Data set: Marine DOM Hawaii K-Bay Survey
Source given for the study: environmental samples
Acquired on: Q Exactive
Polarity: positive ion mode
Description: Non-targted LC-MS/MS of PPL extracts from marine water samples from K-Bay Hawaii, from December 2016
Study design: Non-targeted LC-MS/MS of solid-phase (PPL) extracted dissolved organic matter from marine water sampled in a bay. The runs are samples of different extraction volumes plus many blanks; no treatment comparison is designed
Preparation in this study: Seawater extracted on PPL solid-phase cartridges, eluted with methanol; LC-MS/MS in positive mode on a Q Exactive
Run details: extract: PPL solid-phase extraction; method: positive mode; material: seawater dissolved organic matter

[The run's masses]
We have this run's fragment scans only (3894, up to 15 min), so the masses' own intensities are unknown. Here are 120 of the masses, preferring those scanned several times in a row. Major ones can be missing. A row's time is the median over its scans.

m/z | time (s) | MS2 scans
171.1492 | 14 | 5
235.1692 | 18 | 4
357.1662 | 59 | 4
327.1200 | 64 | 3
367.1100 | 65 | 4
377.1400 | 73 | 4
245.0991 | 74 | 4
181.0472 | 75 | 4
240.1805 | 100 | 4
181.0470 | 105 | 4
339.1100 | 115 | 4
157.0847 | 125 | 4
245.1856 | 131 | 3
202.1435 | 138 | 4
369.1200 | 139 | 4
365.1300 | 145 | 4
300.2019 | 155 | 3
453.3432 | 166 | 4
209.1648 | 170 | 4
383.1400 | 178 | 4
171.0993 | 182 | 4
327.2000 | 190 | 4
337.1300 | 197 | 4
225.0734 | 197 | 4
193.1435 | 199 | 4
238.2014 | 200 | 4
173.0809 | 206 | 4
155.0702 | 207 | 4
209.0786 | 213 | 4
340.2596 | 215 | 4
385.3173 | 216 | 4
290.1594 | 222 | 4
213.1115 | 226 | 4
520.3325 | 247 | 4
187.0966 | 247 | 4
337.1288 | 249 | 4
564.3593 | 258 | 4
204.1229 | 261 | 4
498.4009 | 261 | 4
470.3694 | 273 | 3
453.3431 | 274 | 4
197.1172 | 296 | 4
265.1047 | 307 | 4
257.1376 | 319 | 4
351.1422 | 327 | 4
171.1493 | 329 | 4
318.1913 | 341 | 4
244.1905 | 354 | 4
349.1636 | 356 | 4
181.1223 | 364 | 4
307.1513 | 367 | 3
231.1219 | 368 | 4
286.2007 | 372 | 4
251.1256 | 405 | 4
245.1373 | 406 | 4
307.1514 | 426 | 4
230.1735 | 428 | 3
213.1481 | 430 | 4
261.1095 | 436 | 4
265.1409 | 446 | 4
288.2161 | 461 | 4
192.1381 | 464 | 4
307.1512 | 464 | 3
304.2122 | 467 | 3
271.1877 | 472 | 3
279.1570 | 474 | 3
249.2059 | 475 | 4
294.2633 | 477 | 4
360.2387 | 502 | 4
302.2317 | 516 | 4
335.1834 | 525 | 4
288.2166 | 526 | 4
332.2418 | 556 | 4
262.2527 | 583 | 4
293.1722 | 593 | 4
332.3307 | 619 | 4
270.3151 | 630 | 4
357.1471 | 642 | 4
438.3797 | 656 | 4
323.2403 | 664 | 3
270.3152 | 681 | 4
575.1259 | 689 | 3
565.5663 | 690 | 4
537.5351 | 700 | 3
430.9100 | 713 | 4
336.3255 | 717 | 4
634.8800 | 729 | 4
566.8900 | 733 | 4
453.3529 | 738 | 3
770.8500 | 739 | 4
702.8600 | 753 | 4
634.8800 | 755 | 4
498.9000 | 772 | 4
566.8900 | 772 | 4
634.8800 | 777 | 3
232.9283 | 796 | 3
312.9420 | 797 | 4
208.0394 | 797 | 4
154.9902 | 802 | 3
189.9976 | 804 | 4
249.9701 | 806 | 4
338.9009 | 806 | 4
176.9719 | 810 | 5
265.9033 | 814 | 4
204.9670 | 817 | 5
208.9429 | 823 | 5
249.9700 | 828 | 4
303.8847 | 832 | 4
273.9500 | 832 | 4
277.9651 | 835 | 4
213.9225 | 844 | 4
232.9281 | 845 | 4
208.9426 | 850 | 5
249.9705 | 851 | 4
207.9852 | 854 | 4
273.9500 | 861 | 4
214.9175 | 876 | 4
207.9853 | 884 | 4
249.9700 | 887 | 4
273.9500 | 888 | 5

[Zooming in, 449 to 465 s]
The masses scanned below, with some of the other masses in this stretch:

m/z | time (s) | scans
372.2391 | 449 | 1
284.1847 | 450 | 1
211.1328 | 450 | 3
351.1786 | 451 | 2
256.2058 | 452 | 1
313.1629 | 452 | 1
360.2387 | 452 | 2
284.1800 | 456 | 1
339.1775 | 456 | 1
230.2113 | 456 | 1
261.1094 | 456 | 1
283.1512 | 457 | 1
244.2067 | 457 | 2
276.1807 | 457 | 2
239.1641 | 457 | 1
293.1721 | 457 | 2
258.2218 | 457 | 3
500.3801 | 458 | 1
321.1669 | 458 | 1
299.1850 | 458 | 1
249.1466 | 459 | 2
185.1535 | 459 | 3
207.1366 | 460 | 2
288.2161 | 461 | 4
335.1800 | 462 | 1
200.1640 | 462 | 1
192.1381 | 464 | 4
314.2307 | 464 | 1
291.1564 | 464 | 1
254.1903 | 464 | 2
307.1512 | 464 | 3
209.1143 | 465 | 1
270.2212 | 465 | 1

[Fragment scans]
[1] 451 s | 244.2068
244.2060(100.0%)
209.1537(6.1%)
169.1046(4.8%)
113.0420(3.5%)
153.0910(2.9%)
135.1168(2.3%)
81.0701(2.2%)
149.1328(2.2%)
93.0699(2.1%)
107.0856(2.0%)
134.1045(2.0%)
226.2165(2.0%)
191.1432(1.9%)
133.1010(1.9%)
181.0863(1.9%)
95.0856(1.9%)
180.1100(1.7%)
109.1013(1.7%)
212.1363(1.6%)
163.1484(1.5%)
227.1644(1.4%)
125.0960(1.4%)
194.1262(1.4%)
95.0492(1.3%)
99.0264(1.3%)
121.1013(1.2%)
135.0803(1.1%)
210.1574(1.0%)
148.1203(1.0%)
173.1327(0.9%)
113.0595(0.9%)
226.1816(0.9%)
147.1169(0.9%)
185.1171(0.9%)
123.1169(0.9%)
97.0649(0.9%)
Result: Tentative composition C17H26N+.

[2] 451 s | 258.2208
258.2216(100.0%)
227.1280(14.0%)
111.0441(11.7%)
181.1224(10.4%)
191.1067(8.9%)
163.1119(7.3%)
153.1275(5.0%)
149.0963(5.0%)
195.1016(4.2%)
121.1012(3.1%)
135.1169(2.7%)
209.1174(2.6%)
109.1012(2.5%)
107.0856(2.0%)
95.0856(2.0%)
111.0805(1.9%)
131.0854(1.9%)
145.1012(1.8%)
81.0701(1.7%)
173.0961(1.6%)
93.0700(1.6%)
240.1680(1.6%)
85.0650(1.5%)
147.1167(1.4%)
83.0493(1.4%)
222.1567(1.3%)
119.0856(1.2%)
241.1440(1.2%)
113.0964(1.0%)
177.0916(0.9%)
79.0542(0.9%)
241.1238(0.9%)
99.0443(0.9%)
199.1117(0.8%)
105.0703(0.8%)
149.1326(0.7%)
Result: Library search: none. No formula scored well. By mass alone: 149.1326 C11H17+, 147.1167 C11H15+, 145.1012 C11H13+, 135.1169 C10H15+, 131.0854 C10H11+, 121.1012 C9H13+, 119.0856 C9H11+, 109.1012 C8H13+, 107.0856 C8H11+, 105.0703 C8H9+, 95.0856 C7H11+, 93.0700 C7H9+, 81.0701 C6H9+, 79.0542 C6H7+.

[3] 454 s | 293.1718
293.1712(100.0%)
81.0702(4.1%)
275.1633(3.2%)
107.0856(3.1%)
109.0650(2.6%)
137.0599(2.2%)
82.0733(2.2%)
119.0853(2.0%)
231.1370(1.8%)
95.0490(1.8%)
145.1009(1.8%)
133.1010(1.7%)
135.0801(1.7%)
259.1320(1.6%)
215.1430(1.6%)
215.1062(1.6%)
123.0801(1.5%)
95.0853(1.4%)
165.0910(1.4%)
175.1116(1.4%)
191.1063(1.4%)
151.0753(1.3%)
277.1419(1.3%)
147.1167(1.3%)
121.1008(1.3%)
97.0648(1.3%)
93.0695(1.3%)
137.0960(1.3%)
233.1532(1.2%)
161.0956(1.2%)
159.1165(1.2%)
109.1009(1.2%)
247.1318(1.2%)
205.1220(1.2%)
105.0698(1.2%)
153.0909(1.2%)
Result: Likely formula C15H26O4 ([M+Na]+, ion C15H26NaO4+). This ion alone may not settle the call. (p = 0.88).
Annotated peaks: 81.0702 = C6H9+ | 93.0695 = C7H9+ | 95.0490 = C6H7O+ loss of C9H19NaO3 | 95.0853 = C7H11+ loss of C8H15NaO4 | 97.0648 = C6H9O+ loss of C9H17NaO3 | 105.0698 = C8H9+ | 107.0856 = C8H11+ loss of C7H15NaO4 | 109.0650 = C7H9O+ loss of C8H17NaO3 | 109.1009 = C8H13+ loss of C7H13NaO4 | 119.0853 = C9H11+ | 121.1008 = C9H13+ loss of C6H13NaO4 | 123.0801 = C8H11O+ loss of C7H15NaO3 | 133.1010 = C10H13+ | 135.0801 = C9H11O+ | 137.0599 = C8H9O2+ | 137.0960 = C9H13O+ loss of C6H13NaO3 | 145.1009 = C11H13+ | 147.1167 = C11H15+ | 151.0753 = C9H11O2+ | 153.0909 = C9H13O2+ loss of C6H13NaO2 | 159.1165 = C12H15+ | 161.0956 = C11H13O+ | 165.0910 = C10H13O2+ | 175.1116 = C12H15O+ | 191.1063 = C12H15O2+ | 205.1220 = C13H17O2+ | 215.1430 = C15H19O+ | 233.1532 = C15H21O2+ | 247.1318 = C13H20NaO3+ loss of C2H6O | 275.1633 = C15H24NaO3+ loss of H2O | 277.1419 = C14H22NaO4+ loss of CH4 | 293.1712 = C15H26NaO4+ (precursor)

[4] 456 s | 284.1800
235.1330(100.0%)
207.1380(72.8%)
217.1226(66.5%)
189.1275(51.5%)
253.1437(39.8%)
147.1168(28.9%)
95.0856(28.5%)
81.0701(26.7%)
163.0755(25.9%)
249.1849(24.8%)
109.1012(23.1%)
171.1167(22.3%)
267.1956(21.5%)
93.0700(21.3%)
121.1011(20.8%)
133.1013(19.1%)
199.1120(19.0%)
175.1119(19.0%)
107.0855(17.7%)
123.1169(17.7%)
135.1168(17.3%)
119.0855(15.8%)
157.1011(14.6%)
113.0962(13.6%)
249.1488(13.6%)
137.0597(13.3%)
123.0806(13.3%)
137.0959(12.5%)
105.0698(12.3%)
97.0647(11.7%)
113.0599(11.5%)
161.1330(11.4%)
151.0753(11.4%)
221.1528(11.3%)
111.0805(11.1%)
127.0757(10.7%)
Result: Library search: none. No formula scored well. By mass alone: 161.1330 C12H17+, 147.1168 C11H15+, 135.1168 C10H15+, 133.1013 C10H13+, 123.1169 C9H15+, 121.1011 C9H13+, 119.0855 C9H11+, 109.1012 C8H13+, 107.0855 C8H11+, 105.0698 C8H9+, 95.0856 C7H11+, 93.0700 C7H9+, 81.0701 C6H9+.

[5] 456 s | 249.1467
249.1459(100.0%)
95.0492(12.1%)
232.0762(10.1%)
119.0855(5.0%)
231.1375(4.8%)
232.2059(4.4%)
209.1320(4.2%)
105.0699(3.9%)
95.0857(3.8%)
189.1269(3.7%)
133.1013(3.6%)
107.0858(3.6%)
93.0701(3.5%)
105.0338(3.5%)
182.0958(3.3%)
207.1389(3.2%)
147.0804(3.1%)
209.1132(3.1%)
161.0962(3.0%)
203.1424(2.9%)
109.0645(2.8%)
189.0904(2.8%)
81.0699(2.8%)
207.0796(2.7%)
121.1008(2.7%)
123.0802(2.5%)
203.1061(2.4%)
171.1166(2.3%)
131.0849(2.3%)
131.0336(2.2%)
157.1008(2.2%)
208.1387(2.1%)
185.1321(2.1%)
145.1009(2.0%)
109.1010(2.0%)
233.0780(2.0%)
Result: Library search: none. No formula scored well. Precursor loses CH2O2 to 203.1424, C2H6O to 203.1061, C2H4O2 to 189.1269. By mass alone: 171.1166 C13H15+, 157.1008 C12H13+, 145.1009 C11H13+, 133.1013 C10H13+, 131.0849 C10H11+, 121.1008 C9H13+, 119.0855 C9H11+, 109.1010 C8H13+, 107.0858 C8H11+, 105.0699 C8H9+, 95.0857 C7H11+, 93.0701 C7H9+, 81.0699 C6H9+.

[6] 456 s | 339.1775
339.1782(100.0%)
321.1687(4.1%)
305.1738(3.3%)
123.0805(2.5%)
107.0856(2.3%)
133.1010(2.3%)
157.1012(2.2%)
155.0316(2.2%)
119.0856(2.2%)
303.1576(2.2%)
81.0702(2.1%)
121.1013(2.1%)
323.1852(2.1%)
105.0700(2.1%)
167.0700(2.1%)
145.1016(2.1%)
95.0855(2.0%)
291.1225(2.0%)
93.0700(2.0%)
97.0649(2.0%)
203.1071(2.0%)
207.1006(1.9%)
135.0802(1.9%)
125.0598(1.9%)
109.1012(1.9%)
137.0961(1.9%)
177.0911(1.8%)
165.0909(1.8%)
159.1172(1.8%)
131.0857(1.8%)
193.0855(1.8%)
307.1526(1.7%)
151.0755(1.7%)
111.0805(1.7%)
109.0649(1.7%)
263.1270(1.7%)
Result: Tentative composition C16H28NaO6+. (p = 0.67).
Annotated peaks: 81.0702 = C6H9+ | 93.0700 = C7H9+ | 95.0855 = C7H11+ | 97.0649 = C6H9O+ | 105.0700 = C8H9+ | 107.0856 = C8H11+ | 109.0649 = C7H9O+ | 109.1012 = C8H13+ | 111.0805 = C7H11O+ | 119.0856 = C9H11+ | 121.1013 = C9H13+ | 123.0805 = C8H11O+ | 125.0598 = C7H9O2+ | 131.0857 = C10H11+ | 133.1010 = C10H13+ | 135.0802 = C9H11O+ | 137.0961 = C9H13O+ | 145.1016 = C11H13+ | 151.0755 = C9H11O2+ | 155.0316 = C5H8NaO4+ loss of C11H20O2 | 157.1012 = C12H13+ | 159.1172 = C12H15+ | 165.0909 = C10H13O2+ | 167.0700 = C9H11O3+ | 177.0911 = C11H13O2+ | 203.1071 = C13H15O2+ | 307.1526 = C15H24NaO5+ loss of CH4O | 321.1687 = C16H26NaO5+ loss of H2O | 339.1782 = C16H28NaO6+ (precursor)

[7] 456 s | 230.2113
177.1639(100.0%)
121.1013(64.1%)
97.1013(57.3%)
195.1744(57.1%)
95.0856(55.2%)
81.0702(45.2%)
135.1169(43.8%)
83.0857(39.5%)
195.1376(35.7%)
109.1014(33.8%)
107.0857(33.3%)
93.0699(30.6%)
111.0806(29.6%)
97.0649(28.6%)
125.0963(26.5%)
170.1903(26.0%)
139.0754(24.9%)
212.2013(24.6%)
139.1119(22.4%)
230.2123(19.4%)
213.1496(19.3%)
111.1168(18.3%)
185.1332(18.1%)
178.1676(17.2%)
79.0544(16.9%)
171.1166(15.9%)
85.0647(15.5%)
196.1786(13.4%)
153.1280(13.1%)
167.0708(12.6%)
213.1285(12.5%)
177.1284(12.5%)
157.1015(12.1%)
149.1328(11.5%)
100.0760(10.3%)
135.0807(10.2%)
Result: Likely formula C13H27NO2 ([M+H]+, ion C13H28NO2+). (p = 0.76). Likely class: Fatty Acyls.
Annotated peaks: 79.0544 = C6H7+ | 81.0702 = C6H9+ | 83.0857 = C6H11+ loss of C7H17NO2 | 85.0647 = C5H9O+ loss of C8H19NO | 93.0699 = C7H9+ | 95.0856 = C7H11+ | 97.0649 = C6H9O+ | 97.1013 = C7H13+ loss of C6H15NO2 | 100.0760 = C5H10NO+ loss of C8H18O | 107.0857 = C8H11+ | 109.1014 = C8H13+ | 111.0806 = C7H11O+ | 111.1168 = C8H15+ loss of C5H13NO2 | 121.1013 = C9H13+ | 125.0963 = C8H13O+ | 135.1169 = C10H15+ | 149.1328 = C11H17+ | 153.1280 = C10H17O+ | 170.1903 = C11H24N+ loss of C2H4O2 | 177.1639 = C13H21+ loss of 2 H2O + NH3 | 195.1744 = C13H23O+ loss of H2O + NH3 | 212.2013 = C13H26NO+ loss of H2O | 230.2123 = C13H28NO2+ (precursor)
Ranked candidates for C13H27NO2 [M+H]+: NC(=O)CCCCCCCCCCCCO (in silico): 7% | 13-amino-tridecanoic acid, NCCCCCCCCCCCCC(=O)O: 5% | 12-aminotridecanoic acid, CC(N)CCCCCCCCCCC(=O)O: 5% | other: 83%

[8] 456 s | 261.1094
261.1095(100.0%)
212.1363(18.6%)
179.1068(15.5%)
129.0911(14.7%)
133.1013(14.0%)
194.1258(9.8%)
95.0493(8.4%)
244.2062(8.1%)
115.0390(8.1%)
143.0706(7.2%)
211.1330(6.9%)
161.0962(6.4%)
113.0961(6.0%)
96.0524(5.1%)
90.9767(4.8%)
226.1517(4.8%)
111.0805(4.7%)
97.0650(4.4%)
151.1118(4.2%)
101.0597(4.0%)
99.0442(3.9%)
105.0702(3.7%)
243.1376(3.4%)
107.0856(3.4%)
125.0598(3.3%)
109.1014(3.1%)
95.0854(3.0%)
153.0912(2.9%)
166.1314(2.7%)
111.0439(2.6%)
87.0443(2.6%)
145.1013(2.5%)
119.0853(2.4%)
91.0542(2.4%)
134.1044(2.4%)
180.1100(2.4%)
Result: Likely formula C13H18O4 ([M+Na]+, ion C13H18NaO4+). This ion alone may not settle the call. (p = 0.73).
Annotated peaks: 87.0443 = C4H7O2+ loss of C9H11NaO2 | 91.0542 = C7H7+ loss of C6H11NaO4 | 95.0493 = C6H7O+ loss of C7H11NaO3 | 95.0854 = C7H11+ loss of C6H7NaO4 | 97.0650 = C6H9O+ loss of C7H9NaO3 | 99.0442 = C5H7O2+ loss of C8H11NaO2 | 101.0597 = C5H9O2+ loss of C8H9NaO2 | 105.0702 = C8H9+ loss of C5H9NaO4 | 107.0856 = C8H11+ loss of C5H7NaO4 | 109.1014 = C8H13+ loss of C5H5NaO4 | 111.0439 = C6H7O2+ loss of C7H11NaO2 | 111.0805 = C7H11O+ loss of C6H7NaO3 | 113.0961 = C7H13O+ loss of C6H5NaO3 | 115.0390 = C5H7O3+ loss of C8H11NaO | 119.0853 = C9H11+ loss of C4H7NaO4 | 125.0598 = C7H9O2+ loss of C6H9NaO2 | 129.0911 = C7H13O2+ loss of C6H5NaO2 | 133.1013 = C10H13+ loss of C3H5NaO4 | 143.0706 = C7H11O3+ loss of C6H7NaO | 145.1013 = C11H13+ loss of C2H5NaO4 | 151.1118 = C10H15O+ loss of C3H3NaO3 | 153.0912 = C9H13O2+ loss of C4H5NaO2 | 161.0962 = C11H13O+ loss of C2H5NaO3 | 179.1068 = C11H15O2+ loss of C2H3NaO2 | 261.1095 = C13H18NaO4+ (precursor)

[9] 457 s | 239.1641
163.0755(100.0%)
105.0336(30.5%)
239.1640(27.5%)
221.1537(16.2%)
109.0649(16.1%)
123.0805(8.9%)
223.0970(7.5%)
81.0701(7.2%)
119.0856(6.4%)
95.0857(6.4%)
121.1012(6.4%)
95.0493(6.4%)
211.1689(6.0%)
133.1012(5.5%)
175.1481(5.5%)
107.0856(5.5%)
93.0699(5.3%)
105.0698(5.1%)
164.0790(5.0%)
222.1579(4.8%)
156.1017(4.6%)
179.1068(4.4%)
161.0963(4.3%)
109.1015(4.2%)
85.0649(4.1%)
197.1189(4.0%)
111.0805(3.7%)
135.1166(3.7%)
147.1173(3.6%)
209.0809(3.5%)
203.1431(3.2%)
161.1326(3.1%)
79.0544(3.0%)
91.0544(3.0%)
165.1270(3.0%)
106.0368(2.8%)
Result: Likely formula C14H22O3 ([M+H]+, ion C14H23O3+). Much of the strong signal is not assigned to this ion.

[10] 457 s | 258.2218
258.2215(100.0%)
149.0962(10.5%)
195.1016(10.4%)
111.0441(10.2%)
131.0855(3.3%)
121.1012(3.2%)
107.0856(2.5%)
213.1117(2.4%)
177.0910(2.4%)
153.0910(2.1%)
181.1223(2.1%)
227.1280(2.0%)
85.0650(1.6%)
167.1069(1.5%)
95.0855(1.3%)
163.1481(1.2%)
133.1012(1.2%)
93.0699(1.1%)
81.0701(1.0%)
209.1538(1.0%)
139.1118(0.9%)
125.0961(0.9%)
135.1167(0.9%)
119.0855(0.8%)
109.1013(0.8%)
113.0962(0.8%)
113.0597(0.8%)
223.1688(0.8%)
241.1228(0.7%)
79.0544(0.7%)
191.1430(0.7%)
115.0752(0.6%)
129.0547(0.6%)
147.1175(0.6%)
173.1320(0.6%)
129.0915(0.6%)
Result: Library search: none. No formula scored well. By mass alone: 173.1320 C13H17+, 163.1481 C12H19+, 147.1175 C11H15+, 135.1167 C10H15+, 133.1012 C10H13+, 131.0855 C10H11+, 121.1012 C9H13+, 119.0855 C9H11+, 109.1013 C8H13+, 107.0856 C8H11+, 95.0855 C7H11+, 93.0699 C7H9+, 81.0701 C6H9+, 79.0544 C6H7+.

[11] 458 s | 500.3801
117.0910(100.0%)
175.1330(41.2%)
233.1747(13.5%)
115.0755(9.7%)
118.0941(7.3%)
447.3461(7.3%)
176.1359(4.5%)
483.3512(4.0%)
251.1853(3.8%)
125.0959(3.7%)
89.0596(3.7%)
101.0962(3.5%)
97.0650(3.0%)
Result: [M+NH4]+ of C24H50O9, probably PPG (8), CC(O)COC(C)COC(C)COC(C)COC(C)COC(C)COC(C)COC(C)CO. (p = 0.75).
Annotated peaks: 115.0755 = C6H11O2+ | 117.0910 = C6H13O2+ | 175.1330 = C9H19O3+ | 233.1747 = C12H25O4+
Ranked candidates for C24H50O9 [M+NH4]+: PPG (8), CC(O)COC(C)COC(C)COC(C)COC(C)COC(C)COC(C)COC(C)CO: 75% | OCCCOCCCOCCCOCCCOCCCOCCCOCCCOCCCO: 5% | CC(O)COC(C)COC(C)COC(C)COCC(C)OCC(C)OCC(C)OCC(C)O: 4% | other: 16%

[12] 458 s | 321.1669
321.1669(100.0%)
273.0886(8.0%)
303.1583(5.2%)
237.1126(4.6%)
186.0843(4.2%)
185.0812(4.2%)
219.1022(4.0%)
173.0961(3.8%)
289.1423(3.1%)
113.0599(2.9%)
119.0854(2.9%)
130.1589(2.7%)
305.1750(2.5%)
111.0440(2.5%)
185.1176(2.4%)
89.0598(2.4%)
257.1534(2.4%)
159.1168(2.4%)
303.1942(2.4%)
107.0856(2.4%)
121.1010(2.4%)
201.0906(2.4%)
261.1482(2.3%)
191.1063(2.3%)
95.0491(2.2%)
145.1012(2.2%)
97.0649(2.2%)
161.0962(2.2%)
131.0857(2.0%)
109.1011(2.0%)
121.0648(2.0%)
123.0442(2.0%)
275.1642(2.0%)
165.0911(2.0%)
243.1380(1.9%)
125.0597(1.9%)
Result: Tentative composition C16H26NaO5+. (p = 0.66).
Annotated peaks: 89.0598 = C4H9O2+ | 95.0491 = C6H7O+ | 97.0649 = C6H9O+ | 107.0856 = C8H11+ | 109.1011 = C8H13+ | 111.0440 = C6H7O2+ | 113.0599 = C6H9O2+ | 119.0854 = C9H11+ | 121.0648 = C8H9O+ | 121.1010 = C9H13+ | 123.0442 = C7H7O2+ loss of C9H19NaO3 | 125.0597 = C7H9O2+ loss of C9H17NaO3 | 131.0857 = C10H11+ | 145.1012 = C11H13+ | 159.1168 = C12H15+ | 161.0962 = C11H13O+ | 165.0911 = C10H13O2+ loss of C6H13NaO3 | 173.0961 = C12H13O+ | 185.0812 = C9H13O4+ loss of C7H13NaO | 185.1176 = C10H17O3+ loss of C6H9NaO2 | 191.1063 = C12H15O2+ | 201.0906 = C13H13O2+ | 219.1022 = C13H15O3+ | 237.1126 = C13H17O4+ | 243.1380 = C16H19O2+ | 261.1482 = C16H21O3+ | 289.1423 = C15H22NaO4+ loss of CH4O | 303.1583 = C16H24NaO4+ loss of H2O | 321.1669 = C16H26NaO5+ (precursor)
Ranked candidates for C16H26O5 [M+Na]+: Artemether, COC1OC2OC3(C)CCC4C(C)CCC(C1C)C24OO3: 24% | COC1OC2OC3(C)OC24C(CC3O)C(C)CCC4C1C: 7% | other: 69%

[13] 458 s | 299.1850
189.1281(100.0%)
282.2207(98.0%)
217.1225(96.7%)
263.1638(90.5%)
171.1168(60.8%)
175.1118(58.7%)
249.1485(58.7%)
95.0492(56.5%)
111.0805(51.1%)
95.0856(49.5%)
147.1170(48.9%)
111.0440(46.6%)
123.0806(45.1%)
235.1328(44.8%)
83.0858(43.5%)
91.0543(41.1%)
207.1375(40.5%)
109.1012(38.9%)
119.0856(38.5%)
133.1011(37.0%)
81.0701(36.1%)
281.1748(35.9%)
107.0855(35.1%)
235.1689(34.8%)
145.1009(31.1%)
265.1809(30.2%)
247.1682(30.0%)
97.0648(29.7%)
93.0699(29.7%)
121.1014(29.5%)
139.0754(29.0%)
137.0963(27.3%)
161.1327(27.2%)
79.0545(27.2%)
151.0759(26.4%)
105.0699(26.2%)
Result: Likely formula C16H26O5 ([M+H]+, ion C16H27O5+). (p = 0.82).
Annotated peaks: 79.0545 = C6H7+ | 81.0701 = C6H9+ | 83.0858 = C6H11+ | 91.0543 = C7H7+ | 93.0699 = C7H9+ | 95.0492 = C6H7O+ | 95.0856 = C7H11+ | 97.0648 = C6H9O+ | 105.0699 = C8H9+ loss of C8H18O5 | 107.0855 = C8H11+ loss of C8H16O5 | 109.1012 = C8H13+ loss of C8H14O5 | 111.0440 = C6H7O2+ loss of C10H20O3 | 111.0805 = C7H11O+ loss of C9H16O4 | 119.0856 = C9H11+ loss of C7H16O5 | 121.1014 = C9H13+ loss of C7H14O5 | 123.0806 = C8H11O+ loss of C8H16O4 | 133.1011 = C10H13+ loss of C6H14O5 | 137.0963 = C9H13O+ loss of C7H14O4 | 139.0754 = C8H11O2+ loss of C8H16O3 | 145.1009 = C11H13+ | 147.1170 = C11H15+ loss of C5H12O5 | 151.0759 = C9H11O2+ loss of C7H16O3 | 161.1327 = C12H17+ loss of C4H10O5 | 171.1168 = C13H15+ | 189.1281 = C13H17O+ | 207.1375 = C13H19O2+ loss of C3H8O3 | 217.1225 = C14H17O2+ | 235.1328 = C14H19O3+ | 235.1689 = C15H23O2+ loss of CH2O2 + H2O | 249.1485 = C15H21O3+ | 263.1638 = C16H23O3+ loss of 2 H2O | 281.1748 = C16H25O4+ loss of H2O

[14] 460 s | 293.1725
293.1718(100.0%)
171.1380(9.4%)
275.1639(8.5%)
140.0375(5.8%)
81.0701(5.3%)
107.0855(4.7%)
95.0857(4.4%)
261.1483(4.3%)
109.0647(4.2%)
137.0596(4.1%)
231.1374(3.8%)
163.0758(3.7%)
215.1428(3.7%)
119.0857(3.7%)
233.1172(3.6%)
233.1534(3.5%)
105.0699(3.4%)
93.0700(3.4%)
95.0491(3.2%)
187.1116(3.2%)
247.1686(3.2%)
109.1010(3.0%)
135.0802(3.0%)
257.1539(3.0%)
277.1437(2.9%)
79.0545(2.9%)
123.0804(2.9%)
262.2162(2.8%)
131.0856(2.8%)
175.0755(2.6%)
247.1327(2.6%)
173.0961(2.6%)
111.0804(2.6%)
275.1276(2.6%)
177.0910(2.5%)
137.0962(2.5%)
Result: Likely formula C15H26O4 ([M+Na]+, ion C15H26NaO4+). This ion alone may not settle the call. (p = 0.85).
Annotated peaks: 79.0545 = C6H7+ | 81.0701 = C6H9+ | 93.0700 = C7H9+ | 95.0491 = C6H7O+ loss of C9H19NaO3 | 95.0857 = C7H11+ loss of C8H15NaO4 | 105.0699 = C8H9+ | 107.0855 = C8H11+ loss of C7H15NaO4 | 109.0647 = C7H9O+ loss of C8H17NaO3 | 109.1010 = C8H13+ loss of C7H13NaO4 | 111.0804 = C7H11O+ loss of C8H15NaO3 | 119.0857 = C9H11+ | 123.0804 = C8H11O+ loss of C7H15NaO3 | 131.0856 = C10H11+ | 135.0802 = C9H11O+ | 137.0596 = C8H9O2+ | 137.0962 = C9H13O+ loss of C6H13NaO3 | 171.1380 = C10H19O2+ loss of C5H7NaO2 | 173.0961 = C12H13O+ | 187.1116 = C13H15O+ | 215.1428 = C15H19O+ | 233.1534 = C15H21O2+ | 293.1718 = C15H26NaO4+ (precursor)

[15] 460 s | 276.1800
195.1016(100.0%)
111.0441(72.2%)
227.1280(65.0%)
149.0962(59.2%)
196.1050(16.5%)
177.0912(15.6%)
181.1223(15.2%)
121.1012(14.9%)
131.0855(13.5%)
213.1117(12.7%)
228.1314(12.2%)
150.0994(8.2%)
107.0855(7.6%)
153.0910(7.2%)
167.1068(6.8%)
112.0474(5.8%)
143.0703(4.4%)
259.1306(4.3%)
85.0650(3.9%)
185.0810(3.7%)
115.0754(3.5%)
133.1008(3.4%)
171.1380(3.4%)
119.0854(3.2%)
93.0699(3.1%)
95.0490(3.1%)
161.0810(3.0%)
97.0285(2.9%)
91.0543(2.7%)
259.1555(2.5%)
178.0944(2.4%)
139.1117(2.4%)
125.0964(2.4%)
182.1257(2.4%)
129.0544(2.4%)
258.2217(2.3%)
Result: Likely formula C13H22O5 ([M+NH4]+, ion C13H26NO5+). (p = 0.96).
Annotated peaks: 107.0855 = C8H11+ | 111.0441 = C6H7O2+ | 121.1012 = C9H13+ | 131.0855 = C10H11+ | 143.0703 = C7H11O3+ loss of C6H15NO2 | 149.0962 = C10H13O+ | 167.1068 = C10H15O2+ | 177.0912 = C11H13O2+ | 181.1223 = C11H17O2+ | 195.1016 = C11H15O3+ | 213.1117 = C11H17O4+ | 227.1280 = C12H19O4+
Ranked candidates for C13H22O5 [M+NH4]+: dimethyl 6-oxoundecanedioate, COC(=O)CCCCC(=O)CCCCC(=O)OC: 24% | other: 76%

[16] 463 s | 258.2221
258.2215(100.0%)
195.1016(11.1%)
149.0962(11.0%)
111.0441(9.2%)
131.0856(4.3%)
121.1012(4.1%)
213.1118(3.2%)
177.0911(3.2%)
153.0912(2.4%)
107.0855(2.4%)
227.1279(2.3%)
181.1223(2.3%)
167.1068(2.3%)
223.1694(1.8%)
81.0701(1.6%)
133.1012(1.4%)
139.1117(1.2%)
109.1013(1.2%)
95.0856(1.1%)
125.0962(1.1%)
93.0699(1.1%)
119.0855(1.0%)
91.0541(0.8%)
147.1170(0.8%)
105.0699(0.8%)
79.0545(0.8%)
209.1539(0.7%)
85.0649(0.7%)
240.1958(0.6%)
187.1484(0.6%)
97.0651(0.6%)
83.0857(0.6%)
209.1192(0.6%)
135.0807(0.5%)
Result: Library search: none. No formula scored well. By mass alone: 147.1170 C11H15+, 133.1012 C10H13+, 131.0856 C10H11+, 121.1012 C9H13+, 119.0855 C9H11+, 109.1013 C8H13+, 107.0855 C8H11+, 105.0699 C8H9+, 95.0856 C7H11+, 93.0699 C7H9+, 91.0541 C7H7+, 83.0857 C6H11+, 81.0701 C6H9+, 79.0545 C6H7+.

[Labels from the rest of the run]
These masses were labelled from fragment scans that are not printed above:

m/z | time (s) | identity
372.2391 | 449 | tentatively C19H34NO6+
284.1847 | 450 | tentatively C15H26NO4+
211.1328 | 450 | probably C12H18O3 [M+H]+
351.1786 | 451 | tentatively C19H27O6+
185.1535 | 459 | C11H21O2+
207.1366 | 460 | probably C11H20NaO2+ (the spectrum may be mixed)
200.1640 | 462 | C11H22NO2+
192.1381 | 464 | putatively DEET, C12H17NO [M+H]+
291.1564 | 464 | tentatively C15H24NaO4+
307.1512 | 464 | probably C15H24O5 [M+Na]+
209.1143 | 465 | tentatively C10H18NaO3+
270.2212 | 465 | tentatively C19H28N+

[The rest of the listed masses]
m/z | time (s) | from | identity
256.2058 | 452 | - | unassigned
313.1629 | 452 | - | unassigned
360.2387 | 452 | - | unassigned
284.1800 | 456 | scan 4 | unassigned
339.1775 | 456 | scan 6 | tentatively C16H28NaO6+
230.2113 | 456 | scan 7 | probably C13H27NO2 [M+H]+
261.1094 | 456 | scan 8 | probably C13H18O4 [M+Na]+
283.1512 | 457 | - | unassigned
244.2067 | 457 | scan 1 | tentatively C17H26N+
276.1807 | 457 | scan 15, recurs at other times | probably C13H22O5 [M+NH4]+ (perhaps background, or a peak's tail)
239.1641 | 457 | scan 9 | probably C14H22O3 [M+H]+ (the spectrum may be mixed)
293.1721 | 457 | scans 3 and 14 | probably C15H26O4 [M+Na]+
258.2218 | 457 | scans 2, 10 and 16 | unassigned
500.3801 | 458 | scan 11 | likely PPG (8), C24H50O9 [M+NH4]+, usually a lab contaminant
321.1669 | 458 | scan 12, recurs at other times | tentatively C16H26NaO5+ (perhaps background, or a peak's tail)
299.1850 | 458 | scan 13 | probably C16H26O5 [M+H]+
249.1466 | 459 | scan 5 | unassigned
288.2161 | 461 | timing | probably [M+NH4]+ of the molecule that gives 293.1721 (C15H26O4)
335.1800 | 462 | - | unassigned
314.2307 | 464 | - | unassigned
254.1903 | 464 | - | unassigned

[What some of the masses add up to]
- At 457 s, 2 masses probably come from one molecule, C15H26O4: 293.1721 [M+Na]+ and 288.2161 [M+NH4]+.